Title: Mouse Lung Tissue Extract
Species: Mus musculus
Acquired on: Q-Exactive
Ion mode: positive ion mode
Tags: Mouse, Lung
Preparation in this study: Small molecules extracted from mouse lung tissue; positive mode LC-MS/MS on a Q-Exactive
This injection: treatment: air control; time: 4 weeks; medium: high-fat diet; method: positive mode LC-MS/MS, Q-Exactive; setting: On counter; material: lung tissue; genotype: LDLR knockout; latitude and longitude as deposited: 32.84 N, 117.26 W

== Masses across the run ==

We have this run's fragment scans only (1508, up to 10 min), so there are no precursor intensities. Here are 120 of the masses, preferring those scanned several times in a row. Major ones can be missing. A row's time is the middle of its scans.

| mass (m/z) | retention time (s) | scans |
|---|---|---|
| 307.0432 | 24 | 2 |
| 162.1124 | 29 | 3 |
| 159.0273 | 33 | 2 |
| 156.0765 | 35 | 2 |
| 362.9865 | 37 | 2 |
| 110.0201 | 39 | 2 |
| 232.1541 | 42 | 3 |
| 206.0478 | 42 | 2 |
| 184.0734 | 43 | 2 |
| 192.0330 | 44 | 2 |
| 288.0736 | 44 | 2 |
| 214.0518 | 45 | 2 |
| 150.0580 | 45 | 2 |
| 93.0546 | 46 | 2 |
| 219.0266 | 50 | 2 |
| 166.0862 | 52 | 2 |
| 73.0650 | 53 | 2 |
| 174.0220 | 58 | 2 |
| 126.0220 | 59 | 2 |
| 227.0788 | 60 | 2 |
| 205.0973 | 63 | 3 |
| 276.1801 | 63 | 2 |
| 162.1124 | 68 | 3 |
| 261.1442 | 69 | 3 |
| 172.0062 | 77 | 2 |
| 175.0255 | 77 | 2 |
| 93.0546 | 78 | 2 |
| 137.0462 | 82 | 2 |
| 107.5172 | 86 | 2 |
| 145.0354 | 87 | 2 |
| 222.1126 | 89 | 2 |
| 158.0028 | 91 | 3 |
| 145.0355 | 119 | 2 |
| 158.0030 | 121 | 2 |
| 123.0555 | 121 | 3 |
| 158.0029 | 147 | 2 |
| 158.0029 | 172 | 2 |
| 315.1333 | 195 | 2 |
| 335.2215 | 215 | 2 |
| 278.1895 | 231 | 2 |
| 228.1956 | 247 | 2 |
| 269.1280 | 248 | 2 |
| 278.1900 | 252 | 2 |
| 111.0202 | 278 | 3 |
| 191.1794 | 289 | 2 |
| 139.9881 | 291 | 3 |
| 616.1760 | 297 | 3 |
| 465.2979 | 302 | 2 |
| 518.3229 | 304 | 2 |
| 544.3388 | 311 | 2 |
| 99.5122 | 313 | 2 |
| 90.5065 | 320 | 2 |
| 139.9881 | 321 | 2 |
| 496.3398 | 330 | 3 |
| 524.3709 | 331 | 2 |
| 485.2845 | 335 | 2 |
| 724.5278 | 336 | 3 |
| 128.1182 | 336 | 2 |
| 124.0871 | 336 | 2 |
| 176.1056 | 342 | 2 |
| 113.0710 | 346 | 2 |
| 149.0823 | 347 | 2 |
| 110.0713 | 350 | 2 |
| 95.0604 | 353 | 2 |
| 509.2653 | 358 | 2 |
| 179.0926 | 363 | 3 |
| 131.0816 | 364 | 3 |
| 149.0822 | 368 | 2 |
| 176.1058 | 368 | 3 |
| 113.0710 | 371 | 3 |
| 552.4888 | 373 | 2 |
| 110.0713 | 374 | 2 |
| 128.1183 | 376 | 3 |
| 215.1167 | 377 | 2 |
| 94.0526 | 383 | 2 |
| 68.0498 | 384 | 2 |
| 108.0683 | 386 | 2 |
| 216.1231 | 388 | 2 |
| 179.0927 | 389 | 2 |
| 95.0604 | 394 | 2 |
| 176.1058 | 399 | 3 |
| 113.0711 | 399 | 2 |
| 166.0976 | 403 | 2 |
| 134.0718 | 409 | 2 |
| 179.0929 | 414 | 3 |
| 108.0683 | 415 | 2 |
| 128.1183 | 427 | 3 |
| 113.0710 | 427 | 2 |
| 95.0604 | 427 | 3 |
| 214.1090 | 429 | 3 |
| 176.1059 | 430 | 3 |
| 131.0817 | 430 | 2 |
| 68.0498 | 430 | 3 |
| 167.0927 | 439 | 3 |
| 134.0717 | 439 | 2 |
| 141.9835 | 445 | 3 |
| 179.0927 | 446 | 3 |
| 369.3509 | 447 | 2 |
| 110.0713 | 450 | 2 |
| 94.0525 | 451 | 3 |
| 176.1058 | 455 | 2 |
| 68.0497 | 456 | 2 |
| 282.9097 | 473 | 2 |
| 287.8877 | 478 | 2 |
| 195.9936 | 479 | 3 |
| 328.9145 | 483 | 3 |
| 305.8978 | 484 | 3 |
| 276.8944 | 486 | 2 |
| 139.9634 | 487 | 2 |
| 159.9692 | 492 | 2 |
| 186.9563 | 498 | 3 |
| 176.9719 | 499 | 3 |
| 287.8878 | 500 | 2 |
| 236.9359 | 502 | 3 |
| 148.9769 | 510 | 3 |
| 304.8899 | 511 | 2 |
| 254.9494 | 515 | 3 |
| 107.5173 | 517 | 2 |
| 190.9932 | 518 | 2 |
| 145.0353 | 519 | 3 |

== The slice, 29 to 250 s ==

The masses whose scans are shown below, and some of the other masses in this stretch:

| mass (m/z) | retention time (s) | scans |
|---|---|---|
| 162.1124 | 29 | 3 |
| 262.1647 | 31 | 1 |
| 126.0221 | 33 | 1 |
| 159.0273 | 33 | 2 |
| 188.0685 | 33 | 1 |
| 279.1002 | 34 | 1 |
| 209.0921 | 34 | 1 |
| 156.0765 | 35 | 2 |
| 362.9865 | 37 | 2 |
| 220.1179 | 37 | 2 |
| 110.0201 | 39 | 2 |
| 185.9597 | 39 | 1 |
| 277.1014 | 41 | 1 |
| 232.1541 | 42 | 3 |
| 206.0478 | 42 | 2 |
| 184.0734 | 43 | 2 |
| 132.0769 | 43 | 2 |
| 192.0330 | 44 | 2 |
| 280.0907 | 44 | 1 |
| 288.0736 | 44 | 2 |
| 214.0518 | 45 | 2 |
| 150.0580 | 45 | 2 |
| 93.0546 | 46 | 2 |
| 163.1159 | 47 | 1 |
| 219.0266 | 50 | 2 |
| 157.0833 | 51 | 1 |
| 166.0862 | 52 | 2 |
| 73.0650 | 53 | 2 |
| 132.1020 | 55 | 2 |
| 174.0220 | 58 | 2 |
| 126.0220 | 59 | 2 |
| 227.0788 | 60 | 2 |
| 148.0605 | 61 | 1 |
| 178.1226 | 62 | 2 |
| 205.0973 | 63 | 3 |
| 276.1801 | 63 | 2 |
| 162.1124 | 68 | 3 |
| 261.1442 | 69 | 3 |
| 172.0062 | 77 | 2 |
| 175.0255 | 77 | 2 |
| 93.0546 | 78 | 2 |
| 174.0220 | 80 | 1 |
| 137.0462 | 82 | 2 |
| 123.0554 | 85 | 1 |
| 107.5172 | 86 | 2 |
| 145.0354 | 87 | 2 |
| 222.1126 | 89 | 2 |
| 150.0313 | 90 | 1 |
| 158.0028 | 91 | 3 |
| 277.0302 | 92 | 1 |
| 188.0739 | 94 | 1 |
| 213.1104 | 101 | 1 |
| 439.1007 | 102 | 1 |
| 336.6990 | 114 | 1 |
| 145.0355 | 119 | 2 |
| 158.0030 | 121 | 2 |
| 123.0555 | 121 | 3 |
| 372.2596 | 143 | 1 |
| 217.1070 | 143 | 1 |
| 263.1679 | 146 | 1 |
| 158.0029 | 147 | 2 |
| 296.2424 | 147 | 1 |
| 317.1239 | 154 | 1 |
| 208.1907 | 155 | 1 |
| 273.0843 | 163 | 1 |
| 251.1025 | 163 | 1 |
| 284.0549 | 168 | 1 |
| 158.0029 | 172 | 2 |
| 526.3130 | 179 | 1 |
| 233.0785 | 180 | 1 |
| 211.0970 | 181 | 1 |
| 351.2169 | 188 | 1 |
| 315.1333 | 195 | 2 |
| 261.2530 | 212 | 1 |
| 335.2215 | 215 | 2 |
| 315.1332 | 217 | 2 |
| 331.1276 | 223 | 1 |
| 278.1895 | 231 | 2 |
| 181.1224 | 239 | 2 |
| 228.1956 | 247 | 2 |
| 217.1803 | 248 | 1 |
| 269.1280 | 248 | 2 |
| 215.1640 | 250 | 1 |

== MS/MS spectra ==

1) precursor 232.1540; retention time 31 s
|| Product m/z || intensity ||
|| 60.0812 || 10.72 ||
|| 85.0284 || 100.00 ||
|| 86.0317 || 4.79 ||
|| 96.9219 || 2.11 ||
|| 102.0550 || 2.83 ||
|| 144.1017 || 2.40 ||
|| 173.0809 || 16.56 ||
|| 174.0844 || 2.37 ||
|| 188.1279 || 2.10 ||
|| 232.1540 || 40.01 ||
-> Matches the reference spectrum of CAR 4:0: C11H21NO4, ion [M+H]+.
Annotated peaks:
- m/z 232.1540 C11H22NO4+ (precursor)
- m/z 173.0809 C8H13O4+ (C3H9N lost)
- m/z 144.1017 C7H14NO2+ (C4H8O2 lost)
- m/z 85.0284 C4H5O2+
- m/z 60.0812 C3H10N+

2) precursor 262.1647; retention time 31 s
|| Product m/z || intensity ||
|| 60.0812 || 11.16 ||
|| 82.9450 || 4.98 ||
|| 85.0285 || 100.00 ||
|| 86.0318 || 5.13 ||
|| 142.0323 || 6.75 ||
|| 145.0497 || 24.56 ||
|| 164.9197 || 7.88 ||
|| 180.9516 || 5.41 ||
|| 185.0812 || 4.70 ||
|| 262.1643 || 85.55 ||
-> [M+H]+ of CAR 5:0;O, C12H23NO5 (rule-based lipid annotation).
Annotated peaks:
- m/z 262.1643 C12H24NO5+ (precursor)
- m/z 185.0812 C9H13O4+
- m/z 145.0497 C6H9O4+
- m/z 85.0285 C4H5O2+
- m/z 60.0812 C3H10N+

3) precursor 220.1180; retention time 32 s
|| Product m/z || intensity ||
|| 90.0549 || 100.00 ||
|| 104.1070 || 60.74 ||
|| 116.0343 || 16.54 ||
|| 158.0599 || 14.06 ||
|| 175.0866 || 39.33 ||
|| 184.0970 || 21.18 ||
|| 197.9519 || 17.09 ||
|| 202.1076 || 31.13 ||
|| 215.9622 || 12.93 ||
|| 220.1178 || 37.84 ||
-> C9H17NO5, seen as [M+H]+; assigned to pantothenic acid, CC(C)(CO)C(O)C(=O)NCCC(=O)O. (p = 0.91).
Annotated peaks:
- m/z 220.1178 C9H18NO5+ (precursor)
- m/z 202.1076 C9H16NO4+ (H2O lost)
- m/z 184.0970 C9H14NO3+ (2 H2O lost)
- m/z 116.0343 C4H6NO3+
- m/z 104.1070 C5H14NO+
- m/z 90.0549 C3H8NO2+
Possible structures for C9H17NO5 [M+H]+ (probability):
- pantothenic acid, CC(C)(CO)C(O)C(=O)NCCC(=O)O, p=91%
- not listed, p=9%

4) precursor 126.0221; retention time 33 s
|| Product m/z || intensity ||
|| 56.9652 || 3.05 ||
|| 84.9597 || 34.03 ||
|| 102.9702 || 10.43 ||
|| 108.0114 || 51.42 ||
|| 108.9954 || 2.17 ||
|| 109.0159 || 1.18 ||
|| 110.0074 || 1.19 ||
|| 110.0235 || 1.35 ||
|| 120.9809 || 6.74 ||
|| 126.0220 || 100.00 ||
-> C2H7NO3S, seen as [M+H]+; assigned to Taurine, NCCS(=O)(=O)O. (p = 0.93).
Annotated peaks:
- m/z 126.0220 C2H8NO3S+ (precursor)
- m/z 108.9954 C2H5O3S+ (NH3 lost)
- m/z 108.0114 C2H6NO2S+ (H2O lost)
Possible structures for C2H7NO3S [M+H]+ (probability):
- Taurine, NCCS(=O)(=O)O, p=93%
- not listed, p=7%

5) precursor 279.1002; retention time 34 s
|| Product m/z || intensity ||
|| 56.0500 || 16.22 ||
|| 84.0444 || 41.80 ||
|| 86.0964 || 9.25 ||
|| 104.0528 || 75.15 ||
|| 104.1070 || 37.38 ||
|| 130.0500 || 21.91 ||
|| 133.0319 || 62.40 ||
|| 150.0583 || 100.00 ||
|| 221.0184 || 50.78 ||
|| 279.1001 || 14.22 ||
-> Formula C10H18N2O5S, ion [M+H]+. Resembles gamma-Glutamylmethionine (CSCCC(NC(=O)CCC(N)C(=O)O)C(=O)O) but not peak for peak; possibly an isomer.
Annotated peaks:
- m/z 279.1001 C10H19N2O5S+ (precursor)
- m/z 150.0583 C5H12NO2S+
- m/z 133.0319 C5H9O2S+
- m/z 130.0500 C5H8NO3+
- m/z 104.0528 C4H10NS+
- m/z 84.0444 C4H6NO+
- m/z 56.0500 C3H6N+

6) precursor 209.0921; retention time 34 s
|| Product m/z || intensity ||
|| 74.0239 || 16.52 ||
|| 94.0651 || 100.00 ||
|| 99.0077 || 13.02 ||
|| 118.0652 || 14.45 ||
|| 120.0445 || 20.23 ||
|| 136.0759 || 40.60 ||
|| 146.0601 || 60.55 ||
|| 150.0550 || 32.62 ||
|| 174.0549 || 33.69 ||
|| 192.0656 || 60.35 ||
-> Neutral formula C10H12N2O3 ([M+H]+); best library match Kynurenine, SMILES Nc1ccccc1C(=O)CC(N)C(=O)O.
Annotated peaks:
- m/z 192.0656 C10H10NO3+ (NH3 lost)
- m/z 174.0549 C10H8NO2+ (H2O + NH3 lost)
- m/z 150.0550 C8H8NO2+ (C2H5NO lost)
- m/z 146.0601 C9H8NO+ (CH5NO2 lost)
- m/z 136.0759 C8H10NO+ (C2H3NO2 lost)
- m/z 120.0445 C7H6NO+ (C3H7NO2 lost)
- m/z 118.0652 C8H8N+ (C2H5NO3 lost)
- m/z 99.0077 C4H3O3+
- m/z 94.0651 C6H8N+
- m/z 74.0239 C2H4NO2+

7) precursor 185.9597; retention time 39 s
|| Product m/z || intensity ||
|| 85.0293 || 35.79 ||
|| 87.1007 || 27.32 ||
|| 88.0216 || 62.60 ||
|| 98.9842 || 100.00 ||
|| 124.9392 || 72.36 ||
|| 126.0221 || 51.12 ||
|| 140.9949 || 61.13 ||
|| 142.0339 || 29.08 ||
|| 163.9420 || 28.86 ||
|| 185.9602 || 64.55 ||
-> Likely inorganic or metal-containing ion. (p = 0.80)

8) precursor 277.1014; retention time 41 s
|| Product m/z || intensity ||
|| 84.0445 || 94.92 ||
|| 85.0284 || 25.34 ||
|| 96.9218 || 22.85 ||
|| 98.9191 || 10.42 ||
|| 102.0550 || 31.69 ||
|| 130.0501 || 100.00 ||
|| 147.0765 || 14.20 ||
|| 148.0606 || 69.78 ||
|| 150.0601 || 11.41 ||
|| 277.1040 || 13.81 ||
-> Tentatively .gamma.-Glutamyl-L-glutamic Acid, NC(CCC(=O)NC(CCC(=O)O)C(=O)O)C(=O)O (C10H16N2O7, [M+H]+). (p = 0.65).
Annotated peaks:
- m/z 277.1040 C10H17N2O7+ (precursor)
- m/z 148.0606 C5H10NO4+
- m/z 147.0765 C5H11N2O3+
- m/z 130.0501 C5H8NO3+
- m/z 102.0550 C4H8NO2+
- m/z 85.0284 C4H5O2+
- m/z 84.0445 C4H6NO+
Possible structures for C10H16N2O7 [M+H]+ (probability):
- .gamma.-Glutamyl-L-glutamic Acid, NC(CCC(=O)NC(CCC(=O)O)C(=O)O)C(=O)O, p=65%
- Glu-glu, NC(CCC(=O)O)C(=O)NC(CCC(=O)O)C(=O)O, p=10%
- not listed, p=25%

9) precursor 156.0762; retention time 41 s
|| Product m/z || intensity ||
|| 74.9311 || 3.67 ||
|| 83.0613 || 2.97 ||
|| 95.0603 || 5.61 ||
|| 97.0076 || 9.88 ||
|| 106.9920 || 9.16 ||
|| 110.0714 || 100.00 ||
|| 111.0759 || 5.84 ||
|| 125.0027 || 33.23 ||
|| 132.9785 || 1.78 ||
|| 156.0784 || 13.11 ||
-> C6H9N3O2, seen as [M+H]+; assigned to histidine, NC(Cc1c[nH]cn1)C(=O)O. (p = 0.94).
Annotated peaks:
- m/z 156.0784 C6H10N3O2+ (precursor)
- m/z 110.0714 C5H8N3+ histidine immonium
- m/z 95.0603 C5H7N2+ (CH3NO2 lost)
Possible structures for C6H9N3O2 [M+H]+ (probability):
- histidine, NC(Cc1c[nH]cn1)C(=O)O, p=94%
- not listed, p=6%

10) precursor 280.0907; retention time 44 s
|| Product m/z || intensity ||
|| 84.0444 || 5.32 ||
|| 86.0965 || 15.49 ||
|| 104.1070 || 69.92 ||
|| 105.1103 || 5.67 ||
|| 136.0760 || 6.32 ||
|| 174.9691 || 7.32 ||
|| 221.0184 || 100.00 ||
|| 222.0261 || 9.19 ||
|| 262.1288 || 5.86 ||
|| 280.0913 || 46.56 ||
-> C8H20NO6P, seen as [M+Na]+; assigned to Glycero-3-phosphocholine, C[N+](C)(C)CCOP(=O)([O-])OCC(O)CO. (p = 0.94). Class: Glycerophospholipids.
Annotated peaks:
- m/z 280.0913 C8H20NNaO6P+ (precursor)
- m/z 221.0184 C5H11NaO6P+ (C3H9N lost)
- m/z 136.0760 C8H10NO+
- m/z 104.1070 C5H14NO+ choline
- m/z 86.0965 C5H12N+
- m/z 84.0444 C4H6NO+
Possible structures for C8H20NO6P [M+Na]+ (probability):
- Glycero-3-phosphocholine, C[N+](C)(C)CCOP(=O)([O-])OCC(O)CO, p=94%
- not listed, p=6%

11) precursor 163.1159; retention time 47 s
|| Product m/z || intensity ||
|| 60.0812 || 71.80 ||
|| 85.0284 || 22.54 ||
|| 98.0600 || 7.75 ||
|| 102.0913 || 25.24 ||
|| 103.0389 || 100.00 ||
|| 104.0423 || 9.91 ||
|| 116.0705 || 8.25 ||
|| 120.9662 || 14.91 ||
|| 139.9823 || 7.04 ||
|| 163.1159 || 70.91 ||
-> Composition C7H16NO3+; not identified further. What was isolated is the M+1 isotope of that ion. (p = 0.98)

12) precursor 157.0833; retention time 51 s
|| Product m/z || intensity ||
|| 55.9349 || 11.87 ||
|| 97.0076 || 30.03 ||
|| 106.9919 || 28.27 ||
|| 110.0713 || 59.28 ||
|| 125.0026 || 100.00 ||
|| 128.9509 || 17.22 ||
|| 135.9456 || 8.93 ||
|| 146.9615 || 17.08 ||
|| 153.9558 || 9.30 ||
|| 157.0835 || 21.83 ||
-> Composition C6H14NaO3+; not identified further. Another ion of the same compound would help confirm this. Some main peaks are unassigned, so the spectrum may be mixed.

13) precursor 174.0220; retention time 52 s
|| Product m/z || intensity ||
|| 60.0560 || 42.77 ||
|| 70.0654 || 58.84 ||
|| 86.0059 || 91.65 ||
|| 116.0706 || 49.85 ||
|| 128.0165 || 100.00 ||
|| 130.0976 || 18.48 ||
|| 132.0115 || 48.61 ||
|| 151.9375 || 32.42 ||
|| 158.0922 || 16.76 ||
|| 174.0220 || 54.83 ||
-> Composition C6H8NO3S+; not identified further. (p = 0.95).
Annotated peaks:
- m/z 174.0220 C6H8NO3S+ (precursor)
- m/z 132.0115 C4H6NO2S+ (C2H2O lost)
- m/z 128.0165 C5H6NOS+ (CH2O2 lost)
- m/z 86.0059 C3H4NS+ (C3H4O3 lost)
- m/z 70.0654 C4H8N+
Possible structures for C6H7NO3S [M+H]+ (probability):
- 7-oxo-4-thia-1-azabicyclo[3.2.0]heptane-2-carboxylic acid, O=C(O)C1CSC2CC(=O)N21, p=15%
- CC(=O)C1=NC(C(=O)O)CS1 (in silico), p=15%
- 7-oxo-4-thia-1-azabicyclo[3.2.0]heptane-3-carboxylic acid, O=C(O)C1CN2C(=O)CC2S1, p=8%
- not listed, p=62%

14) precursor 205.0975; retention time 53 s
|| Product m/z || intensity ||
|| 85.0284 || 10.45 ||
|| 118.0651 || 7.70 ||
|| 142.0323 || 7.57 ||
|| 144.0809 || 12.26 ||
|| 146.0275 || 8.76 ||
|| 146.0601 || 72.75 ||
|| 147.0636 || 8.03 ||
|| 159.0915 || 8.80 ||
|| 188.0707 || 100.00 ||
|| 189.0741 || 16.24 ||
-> Formula C11H12N2O2, ion [M+H]+. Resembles Tryptophan (C(=O)(O)C(N)Cc1c[nH]c2ccccc12) but not peak for peak; possibly an isomer. The isomer O=C(O)CNCc1c[nH]c2ccccc12 fits about as well.
Annotated peaks:
- m/z 188.0707 C11H10NO2+ (NH3 lost)
- m/z 159.0915 C10H11N2+ (CH2O2 lost)
- m/z 146.0601 C9H8NO+ (C2H5NO lost)
- m/z 144.0809 C10H10N+ (CH3NO2 lost)
- m/z 118.0651 C8H8N+ (C3H5NO2 lost)

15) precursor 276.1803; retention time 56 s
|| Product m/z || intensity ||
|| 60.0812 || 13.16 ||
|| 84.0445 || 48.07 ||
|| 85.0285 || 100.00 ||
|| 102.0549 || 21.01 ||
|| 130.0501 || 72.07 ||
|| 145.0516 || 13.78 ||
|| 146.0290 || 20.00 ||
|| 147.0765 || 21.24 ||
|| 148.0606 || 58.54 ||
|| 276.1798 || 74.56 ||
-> Lipid: CAR 6:0;O (C13H25NO5, [M+H]+).
Annotated peaks:
- m/z 276.1798 C13H26NO5+ (precursor)
- m/z 148.0606 C5H10NO4+
- m/z 130.0501 C5H8NO3+
- m/z 102.0549 C4H8NO2+
- m/z 85.0285 C4H5O2+
- m/z 84.0445 C4H6NO+
- m/z 60.0812 C3H10N+

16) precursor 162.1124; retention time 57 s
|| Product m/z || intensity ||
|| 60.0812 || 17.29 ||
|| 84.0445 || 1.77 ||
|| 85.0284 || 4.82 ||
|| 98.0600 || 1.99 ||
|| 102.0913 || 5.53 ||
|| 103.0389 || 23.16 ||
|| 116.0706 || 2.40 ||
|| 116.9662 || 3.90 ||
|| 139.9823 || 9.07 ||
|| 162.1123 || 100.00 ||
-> Composition C7H16NO3+; not identified further. (p = 1.00).
Annotated peaks:
- m/z 162.1123 C7H16NO3+ (precursor)
- m/z 116.0706 C5H10NO2+ (C2H6O lost)
- m/z 103.0389 C4H7O3+ (C3H9N lost)
- m/z 102.0913 C5H12NO+ (C2H4O2 lost)
- m/z 98.0600 C5H8NO+
- m/z 85.0284 C4H5O2+
- m/z 84.0445 C4H6NO+
- m/z 60.0812 C3H10N+

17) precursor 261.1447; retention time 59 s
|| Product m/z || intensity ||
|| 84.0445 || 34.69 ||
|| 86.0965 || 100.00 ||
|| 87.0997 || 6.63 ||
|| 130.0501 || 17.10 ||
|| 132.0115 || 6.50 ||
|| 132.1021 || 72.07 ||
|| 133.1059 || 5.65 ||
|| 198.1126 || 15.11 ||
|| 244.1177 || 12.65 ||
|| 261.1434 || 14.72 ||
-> C11H20N2O5, seen as [M+H]+. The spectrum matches gamma-Glutamylleucine, CC(C)CC(NC(=O)CCC(N)C(=O)O)C(=O)O (MSI level 2). Regioisomers cannot be ruled out by MS2.
Annotated peaks:
- m/z 261.1434 C11H21N2O5+ (precursor)
- m/z 244.1177 C11H18NO5+ (NH3 lost)
- m/z 198.1126 C10H16NO3+ (CH5NO2 lost)
- m/z 132.1021 C6H14NO2+
- m/z 130.0501 C5H8NO3+
- m/z 86.0965 C5H12N+
- m/z 84.0445 C4H6NO+

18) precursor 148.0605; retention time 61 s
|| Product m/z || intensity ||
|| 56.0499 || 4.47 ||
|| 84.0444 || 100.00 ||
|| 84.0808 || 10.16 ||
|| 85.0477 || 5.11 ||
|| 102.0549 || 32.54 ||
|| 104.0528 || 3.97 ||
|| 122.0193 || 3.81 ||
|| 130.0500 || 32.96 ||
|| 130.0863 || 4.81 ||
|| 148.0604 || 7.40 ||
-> Putatively glutamic acid (C5H9NO4, [M+H]+): NC(CCC(=O)O)C(=O)O A positional isomer or stereoisomer could give the same spectrum.
Annotated peaks:
- m/z 148.0604 C5H10NO4+ (precursor)
- m/z 130.0500 C5H8NO3+ (H2O lost)
- m/z 102.0549 C4H8NO2+ (CH2O2 lost)
- m/z 84.0444 C4H6NO+ (CH2O2 + H2O lost)
- m/z 56.0499 C3H6N+ (C2H4O4 lost)

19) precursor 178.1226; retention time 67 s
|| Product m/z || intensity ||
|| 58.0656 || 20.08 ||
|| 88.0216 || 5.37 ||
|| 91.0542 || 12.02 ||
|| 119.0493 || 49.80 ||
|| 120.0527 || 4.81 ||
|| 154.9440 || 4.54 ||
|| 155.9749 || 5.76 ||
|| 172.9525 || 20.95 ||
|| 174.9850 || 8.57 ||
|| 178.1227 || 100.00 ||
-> Composition C11H16NO+; not identified further. (p = 0.99).
Annotated peaks:
- m/z 178.1227 C11H16NO+ (precursor)
- m/z 119.0493 C8H7O+ (C3H9N lost)
- m/z 91.0542 C7H7+ (C4H9NO lost)
- m/z 58.0656 C3H8N+
Possible structures for C11H16NO [M]+ (probability):
- (2-formylphenyl)methyl-trimethylazanium, C[N+](C)(C)Cc1ccccc1C=O, p=28%
- (3-formylphenyl)methyl-trimethylazanium, C[N+](C)(C)Cc1cccc(C=O)c1, p=22%
- trimethyl(phenacyl)azanium, C[N+](C)(C)CC(=O)c1ccccc1, p=10%
- not listed, p=40%

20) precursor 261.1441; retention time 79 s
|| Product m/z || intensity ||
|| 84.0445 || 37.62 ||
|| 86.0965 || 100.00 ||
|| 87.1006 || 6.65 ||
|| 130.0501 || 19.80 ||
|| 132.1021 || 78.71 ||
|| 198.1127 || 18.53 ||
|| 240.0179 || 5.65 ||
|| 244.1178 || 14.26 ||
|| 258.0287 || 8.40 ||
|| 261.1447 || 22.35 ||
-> Neutral formula C11H20N2O5 ([M+H]+); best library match gamma-Glutamylleucine, SMILES CC(C)CC(NC(=O)CCC(N)C(=O)O)C(=O)O. Isomers are not excluded.
Annotated peaks:
- m/z 261.1447 C11H21N2O5+ (precursor)
- m/z 244.1178 C11H18NO5+ (NH3 lost)
- m/z 198.1127 C10H16NO3+ (CH5NO2 lost)
- m/z 132.1021 C6H14NO2+
- m/z 130.0501 C5H8NO3+
- m/z 86.0965 C5H12N+
- m/z 84.0445 C4H6NO+

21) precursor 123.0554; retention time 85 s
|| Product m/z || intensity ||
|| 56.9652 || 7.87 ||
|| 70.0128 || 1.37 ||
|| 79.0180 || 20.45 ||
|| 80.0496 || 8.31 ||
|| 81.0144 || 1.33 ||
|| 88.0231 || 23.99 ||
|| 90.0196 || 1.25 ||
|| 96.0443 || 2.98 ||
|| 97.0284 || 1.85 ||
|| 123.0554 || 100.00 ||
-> C6H7N2O+; most likely C6H6N2O as [M+H]+. No structure assigned.

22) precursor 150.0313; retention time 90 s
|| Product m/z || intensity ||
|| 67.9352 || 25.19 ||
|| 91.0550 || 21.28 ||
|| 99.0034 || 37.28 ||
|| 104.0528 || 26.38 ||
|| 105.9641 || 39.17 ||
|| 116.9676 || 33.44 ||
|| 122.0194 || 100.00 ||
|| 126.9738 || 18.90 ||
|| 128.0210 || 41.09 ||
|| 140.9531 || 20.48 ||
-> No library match. No confident formula.

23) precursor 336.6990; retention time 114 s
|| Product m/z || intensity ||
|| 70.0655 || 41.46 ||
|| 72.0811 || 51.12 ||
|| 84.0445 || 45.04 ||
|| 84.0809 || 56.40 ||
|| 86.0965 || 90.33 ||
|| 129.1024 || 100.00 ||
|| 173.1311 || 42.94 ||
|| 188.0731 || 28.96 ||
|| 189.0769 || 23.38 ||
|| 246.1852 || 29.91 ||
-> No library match. No confident formula. Small ions: 86.0965 C5H12N+, 84.0809 C5H10N+, 84.0445 C4H6NO+, 72.0811 C4H10N+, 70.0655 C4H8N+. Often a marker: 86.0965 (leucine or isoleucine immonium), 84.0809 (lysine or pipecolate immonium), 84.0445 (glutamate or glutamine fragment); isomers are possible.

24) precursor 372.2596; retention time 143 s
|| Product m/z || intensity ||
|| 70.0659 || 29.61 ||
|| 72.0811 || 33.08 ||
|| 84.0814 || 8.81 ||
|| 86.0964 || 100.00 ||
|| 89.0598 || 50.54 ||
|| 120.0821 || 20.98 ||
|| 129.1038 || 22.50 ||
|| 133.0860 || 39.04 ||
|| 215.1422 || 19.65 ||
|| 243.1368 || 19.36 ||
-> Composition C16H38NO8+; not identified further. A better scan would help confirm this. (p = 0.92).
Annotated peaks:
- m/z 133.0860 C6H13O3+
- m/z 89.0598 C4H9O2+

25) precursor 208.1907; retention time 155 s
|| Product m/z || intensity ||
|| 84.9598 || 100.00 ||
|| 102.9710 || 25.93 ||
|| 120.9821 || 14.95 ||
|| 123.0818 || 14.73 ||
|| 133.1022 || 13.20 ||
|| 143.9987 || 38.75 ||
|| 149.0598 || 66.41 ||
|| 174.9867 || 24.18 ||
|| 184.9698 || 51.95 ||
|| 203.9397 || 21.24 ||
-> Ion formula probably C10H26NO3+. The call may need more than this one scan. Some main peaks are unassigned, so the spectrum may be mixed.

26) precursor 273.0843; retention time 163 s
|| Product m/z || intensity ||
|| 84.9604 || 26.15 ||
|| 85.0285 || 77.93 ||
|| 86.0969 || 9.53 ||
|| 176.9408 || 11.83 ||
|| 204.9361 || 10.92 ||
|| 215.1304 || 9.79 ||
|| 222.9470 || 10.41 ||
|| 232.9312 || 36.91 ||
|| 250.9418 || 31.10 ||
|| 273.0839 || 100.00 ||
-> Composition C12H14N2NaO4+; not identified further. Another ion of the same compound would help confirm this.

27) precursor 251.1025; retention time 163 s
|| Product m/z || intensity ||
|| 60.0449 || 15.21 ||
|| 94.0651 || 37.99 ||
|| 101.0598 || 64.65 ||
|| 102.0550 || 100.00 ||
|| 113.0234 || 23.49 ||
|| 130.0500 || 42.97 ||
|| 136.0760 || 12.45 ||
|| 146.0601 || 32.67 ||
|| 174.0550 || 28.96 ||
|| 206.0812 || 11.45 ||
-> Tentatively methyl 4-(2-aminophenyl)-2-formamido-4-oxobutanoate, COC(=O)C(CC(=O)c1ccccc1N)NC=O or a related isomer (C12H14N2O4, [M+H]+). (p = 0.51). Class: Carboxylic acids and derivatives.
Annotated peaks:
- m/z 206.0812 C11H12NO3+ (CH3NO lost)
- m/z 174.0550 C10H8NO2+ (C2H7NO2 lost)
- m/z 146.0601 C9H8NO+
- m/z 136.0760 C8H10NO+
- m/z 130.0500 C5H8NO3+
- m/z 113.0234 C5H5O3+
- m/z 102.0550 C4H8NO2+
- m/z 101.0598 C5H9O2+
- m/z 94.0651 C6H8N+
- m/z 60.0449 C2H6NO+
Possible structures for C12H14N2O4 [M+H]+ (probability):
- methyl 4-(2-aminophenyl)-2-formamido-4-oxobutanoate, COC(=O)C(CC(=O)c1ccccc1N)NC=O, p=34%
- not listed, p=66%

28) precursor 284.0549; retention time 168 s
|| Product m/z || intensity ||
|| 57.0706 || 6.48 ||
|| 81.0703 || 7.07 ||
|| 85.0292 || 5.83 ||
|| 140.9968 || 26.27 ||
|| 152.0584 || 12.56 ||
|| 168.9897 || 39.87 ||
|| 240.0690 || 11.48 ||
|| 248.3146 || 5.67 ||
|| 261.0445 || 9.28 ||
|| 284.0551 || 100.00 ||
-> Ion formula probably C10H15NNaO5S+. Another ion of the same compound would help confirm this.

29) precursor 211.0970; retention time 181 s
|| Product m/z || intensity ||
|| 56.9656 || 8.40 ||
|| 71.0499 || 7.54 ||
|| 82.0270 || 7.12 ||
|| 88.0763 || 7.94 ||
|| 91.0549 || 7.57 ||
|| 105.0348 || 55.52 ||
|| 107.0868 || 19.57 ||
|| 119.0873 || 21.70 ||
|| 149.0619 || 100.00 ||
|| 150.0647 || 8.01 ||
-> Composition C11H15O4+; not identified further. A better scan would help confirm this. Some main peaks are unassigned, so the spectrum may be mixed.

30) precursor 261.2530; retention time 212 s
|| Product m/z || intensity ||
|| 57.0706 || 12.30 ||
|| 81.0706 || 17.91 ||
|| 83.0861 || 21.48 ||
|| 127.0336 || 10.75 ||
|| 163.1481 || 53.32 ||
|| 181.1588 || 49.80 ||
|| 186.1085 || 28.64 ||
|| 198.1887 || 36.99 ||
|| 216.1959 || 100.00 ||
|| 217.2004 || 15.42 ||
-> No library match. Candidate ion formulas, none certain: C14H33N2O2+ 0.09. Neutral losses: C2H7N to 216.1959. Small ions: 57.0706 C4H9+.

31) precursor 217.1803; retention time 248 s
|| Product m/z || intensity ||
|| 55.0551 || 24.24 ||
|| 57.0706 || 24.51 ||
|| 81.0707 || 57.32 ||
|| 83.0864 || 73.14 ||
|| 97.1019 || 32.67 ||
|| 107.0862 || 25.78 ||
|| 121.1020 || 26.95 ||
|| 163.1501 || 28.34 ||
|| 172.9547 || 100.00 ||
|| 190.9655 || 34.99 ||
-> C12H25O3+; most likely C12H24O3 as [M+H]+. No structure assigned. (p = 0.82).
Annotated peaks:
- m/z 121.1020 C9H13+
- m/z 107.0862 C8H11+
- m/z 97.1019 C7H13+
- m/z 83.0864 C6H11+
- m/z 81.0707 C6H9+
- m/z 57.0706 C4H9+
- m/z 55.0551 C4H7+
Possible structures for C12H24O3 [M+H]+ (probability):
- 2-hydroxylauric acid, CCCCCCCCCCC(O)C(=O)O, p=7%
- 12-Hydroxy lauric acid, O=C(O)CCCCCCCCCCCO, p=4%
- 3-hydroxylauric acid, CCCCCCCCCC(O)CC(=O)O, p=3%
- not listed, p=86%

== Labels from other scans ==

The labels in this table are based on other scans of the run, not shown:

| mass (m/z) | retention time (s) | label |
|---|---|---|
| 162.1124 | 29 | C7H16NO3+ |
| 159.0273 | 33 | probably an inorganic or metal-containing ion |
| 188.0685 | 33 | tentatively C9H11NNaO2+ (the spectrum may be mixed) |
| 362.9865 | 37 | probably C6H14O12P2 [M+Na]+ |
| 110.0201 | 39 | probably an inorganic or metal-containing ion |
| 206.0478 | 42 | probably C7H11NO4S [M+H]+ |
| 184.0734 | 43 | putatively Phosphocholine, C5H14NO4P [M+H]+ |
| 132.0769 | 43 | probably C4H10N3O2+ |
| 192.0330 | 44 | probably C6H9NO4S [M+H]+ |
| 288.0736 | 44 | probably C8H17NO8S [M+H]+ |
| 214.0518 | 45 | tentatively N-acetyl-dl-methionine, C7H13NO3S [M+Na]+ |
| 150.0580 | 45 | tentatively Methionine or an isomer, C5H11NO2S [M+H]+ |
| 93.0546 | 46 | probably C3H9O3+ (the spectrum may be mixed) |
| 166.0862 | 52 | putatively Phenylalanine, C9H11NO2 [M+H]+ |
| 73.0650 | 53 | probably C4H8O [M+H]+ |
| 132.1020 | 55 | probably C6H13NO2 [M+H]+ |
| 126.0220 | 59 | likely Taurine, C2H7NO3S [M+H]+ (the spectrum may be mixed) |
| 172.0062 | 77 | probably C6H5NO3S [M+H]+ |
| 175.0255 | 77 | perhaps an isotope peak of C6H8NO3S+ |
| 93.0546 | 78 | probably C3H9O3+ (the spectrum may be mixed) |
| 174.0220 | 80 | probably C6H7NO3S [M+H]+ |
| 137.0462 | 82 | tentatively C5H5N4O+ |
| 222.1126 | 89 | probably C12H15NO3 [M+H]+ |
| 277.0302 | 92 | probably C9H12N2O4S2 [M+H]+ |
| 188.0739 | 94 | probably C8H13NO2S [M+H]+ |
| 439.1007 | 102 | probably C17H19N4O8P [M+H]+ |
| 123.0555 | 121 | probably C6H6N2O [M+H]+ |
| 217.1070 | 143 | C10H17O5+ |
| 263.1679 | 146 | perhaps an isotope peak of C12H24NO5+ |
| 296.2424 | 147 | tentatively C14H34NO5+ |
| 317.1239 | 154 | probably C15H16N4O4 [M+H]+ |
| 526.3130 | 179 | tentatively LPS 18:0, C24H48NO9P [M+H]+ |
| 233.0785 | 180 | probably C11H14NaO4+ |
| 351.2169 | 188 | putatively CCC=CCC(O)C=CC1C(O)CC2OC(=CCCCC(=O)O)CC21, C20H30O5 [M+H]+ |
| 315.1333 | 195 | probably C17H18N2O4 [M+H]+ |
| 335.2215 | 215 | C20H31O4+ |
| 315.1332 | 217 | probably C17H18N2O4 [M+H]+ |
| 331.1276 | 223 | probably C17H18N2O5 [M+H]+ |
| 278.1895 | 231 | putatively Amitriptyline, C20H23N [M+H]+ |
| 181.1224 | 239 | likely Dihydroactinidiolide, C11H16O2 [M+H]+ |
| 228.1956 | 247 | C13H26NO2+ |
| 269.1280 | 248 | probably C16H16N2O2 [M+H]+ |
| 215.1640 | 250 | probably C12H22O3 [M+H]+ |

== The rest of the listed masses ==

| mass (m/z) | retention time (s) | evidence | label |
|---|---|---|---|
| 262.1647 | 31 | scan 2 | CAR 5:0;O, C12H23NO5 [M+H]+ |
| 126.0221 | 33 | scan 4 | Taurine, C2H7NO3S [M+H]+ |
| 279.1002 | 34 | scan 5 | tentatively gamma-Glutamylmethionine or an isomer, C10H18N2O5S [M+H]+ |
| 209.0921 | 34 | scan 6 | putatively Kynurenine, C10H12N2O3 [M+H]+ |
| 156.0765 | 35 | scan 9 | histidine, C6H9N3O2 [M+H]+ |
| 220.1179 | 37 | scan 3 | pantothenic acid, C9H17NO5 [M+H]+ |
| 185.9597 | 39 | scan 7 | probably an inorganic or metal-containing ion |
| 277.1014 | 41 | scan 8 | tentatively .gamma.-Glutamyl-L-glutamic Acid, C10H16N2O7 [M+H]+ |
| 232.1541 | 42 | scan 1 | putatively CAR 4:0, C11H21NO4 [M+H]+ |
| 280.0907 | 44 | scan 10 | Glycero-3-phosphocholine, C8H20NO6P [M+Na]+ |
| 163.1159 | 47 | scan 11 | perhaps an isotope peak of C7H16NO3+ |
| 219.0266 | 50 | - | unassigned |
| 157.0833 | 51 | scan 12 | probably C6H14NaO3+ (the spectrum may be mixed) |
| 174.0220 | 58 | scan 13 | C6H8NO3S+ |
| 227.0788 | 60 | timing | probably [M+Na]+ of the molecule that gives 205.0973 (tentatively Tryptophan or an isomer) |
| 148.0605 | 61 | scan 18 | putatively glutamic acid, C5H9NO4 [M+H]+ |
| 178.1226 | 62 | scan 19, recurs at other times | C11H16NO+ (perhaps background, or a peak's tail) |
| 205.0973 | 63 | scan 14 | tentatively Tryptophan or an isomer, C11H12N2O2 [M+H]+ |
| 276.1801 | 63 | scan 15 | CAR 6:0;O, C13H25NO5 [M+H]+ |
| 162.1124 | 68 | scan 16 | C7H16NO3+ |
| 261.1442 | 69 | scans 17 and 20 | putatively gamma-Glutamylleucine or an isomer, C11H20N2O5 [M+H]+ |
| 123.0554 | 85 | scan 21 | probably C6H6N2O [M+H]+ |
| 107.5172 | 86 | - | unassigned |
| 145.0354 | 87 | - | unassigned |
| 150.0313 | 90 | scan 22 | unassigned |
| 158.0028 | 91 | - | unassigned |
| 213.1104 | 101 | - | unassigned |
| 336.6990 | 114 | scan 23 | unassigned |
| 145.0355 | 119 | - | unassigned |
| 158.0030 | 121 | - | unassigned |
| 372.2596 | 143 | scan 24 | probably C16H38NO8+ |
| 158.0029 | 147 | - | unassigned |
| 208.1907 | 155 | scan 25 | tentatively C10H26NO3+ (the spectrum may be mixed) |
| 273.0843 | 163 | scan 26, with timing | probably [M+Na]+ of the molecule that gives 251.1025 (C12H14N2O4) |
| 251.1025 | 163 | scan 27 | tentatively methyl 4-(2-aminophenyl)-2-formamido-4-oxobutanoate or an isomer, C12H14N2O4 [M+H]+ |
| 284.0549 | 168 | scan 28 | tentatively C10H15NNaO5S+ |
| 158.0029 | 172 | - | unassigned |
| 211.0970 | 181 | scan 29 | probably C11H15O4+ (the spectrum may be mixed) |
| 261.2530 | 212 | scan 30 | unassigned |
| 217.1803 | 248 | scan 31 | probably C12H24O3 [M+H]+ |

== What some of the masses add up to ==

- At 63 s, 2 masses probably come from one molecule, tentatively Tryptophan or an isomer (C11H12N2O2): 205.0973 [M+H]+ and 227.0788 [M+Na]+.
- At 163 s, 2 masses probably come from one molecule, tentatively methyl 4-(2-aminophenyl)-2-formamido-4-oxobutanoate or an isomer (C12H14N2O4): 251.1025 [M+H]+ and 273.0843 [M+Na]+.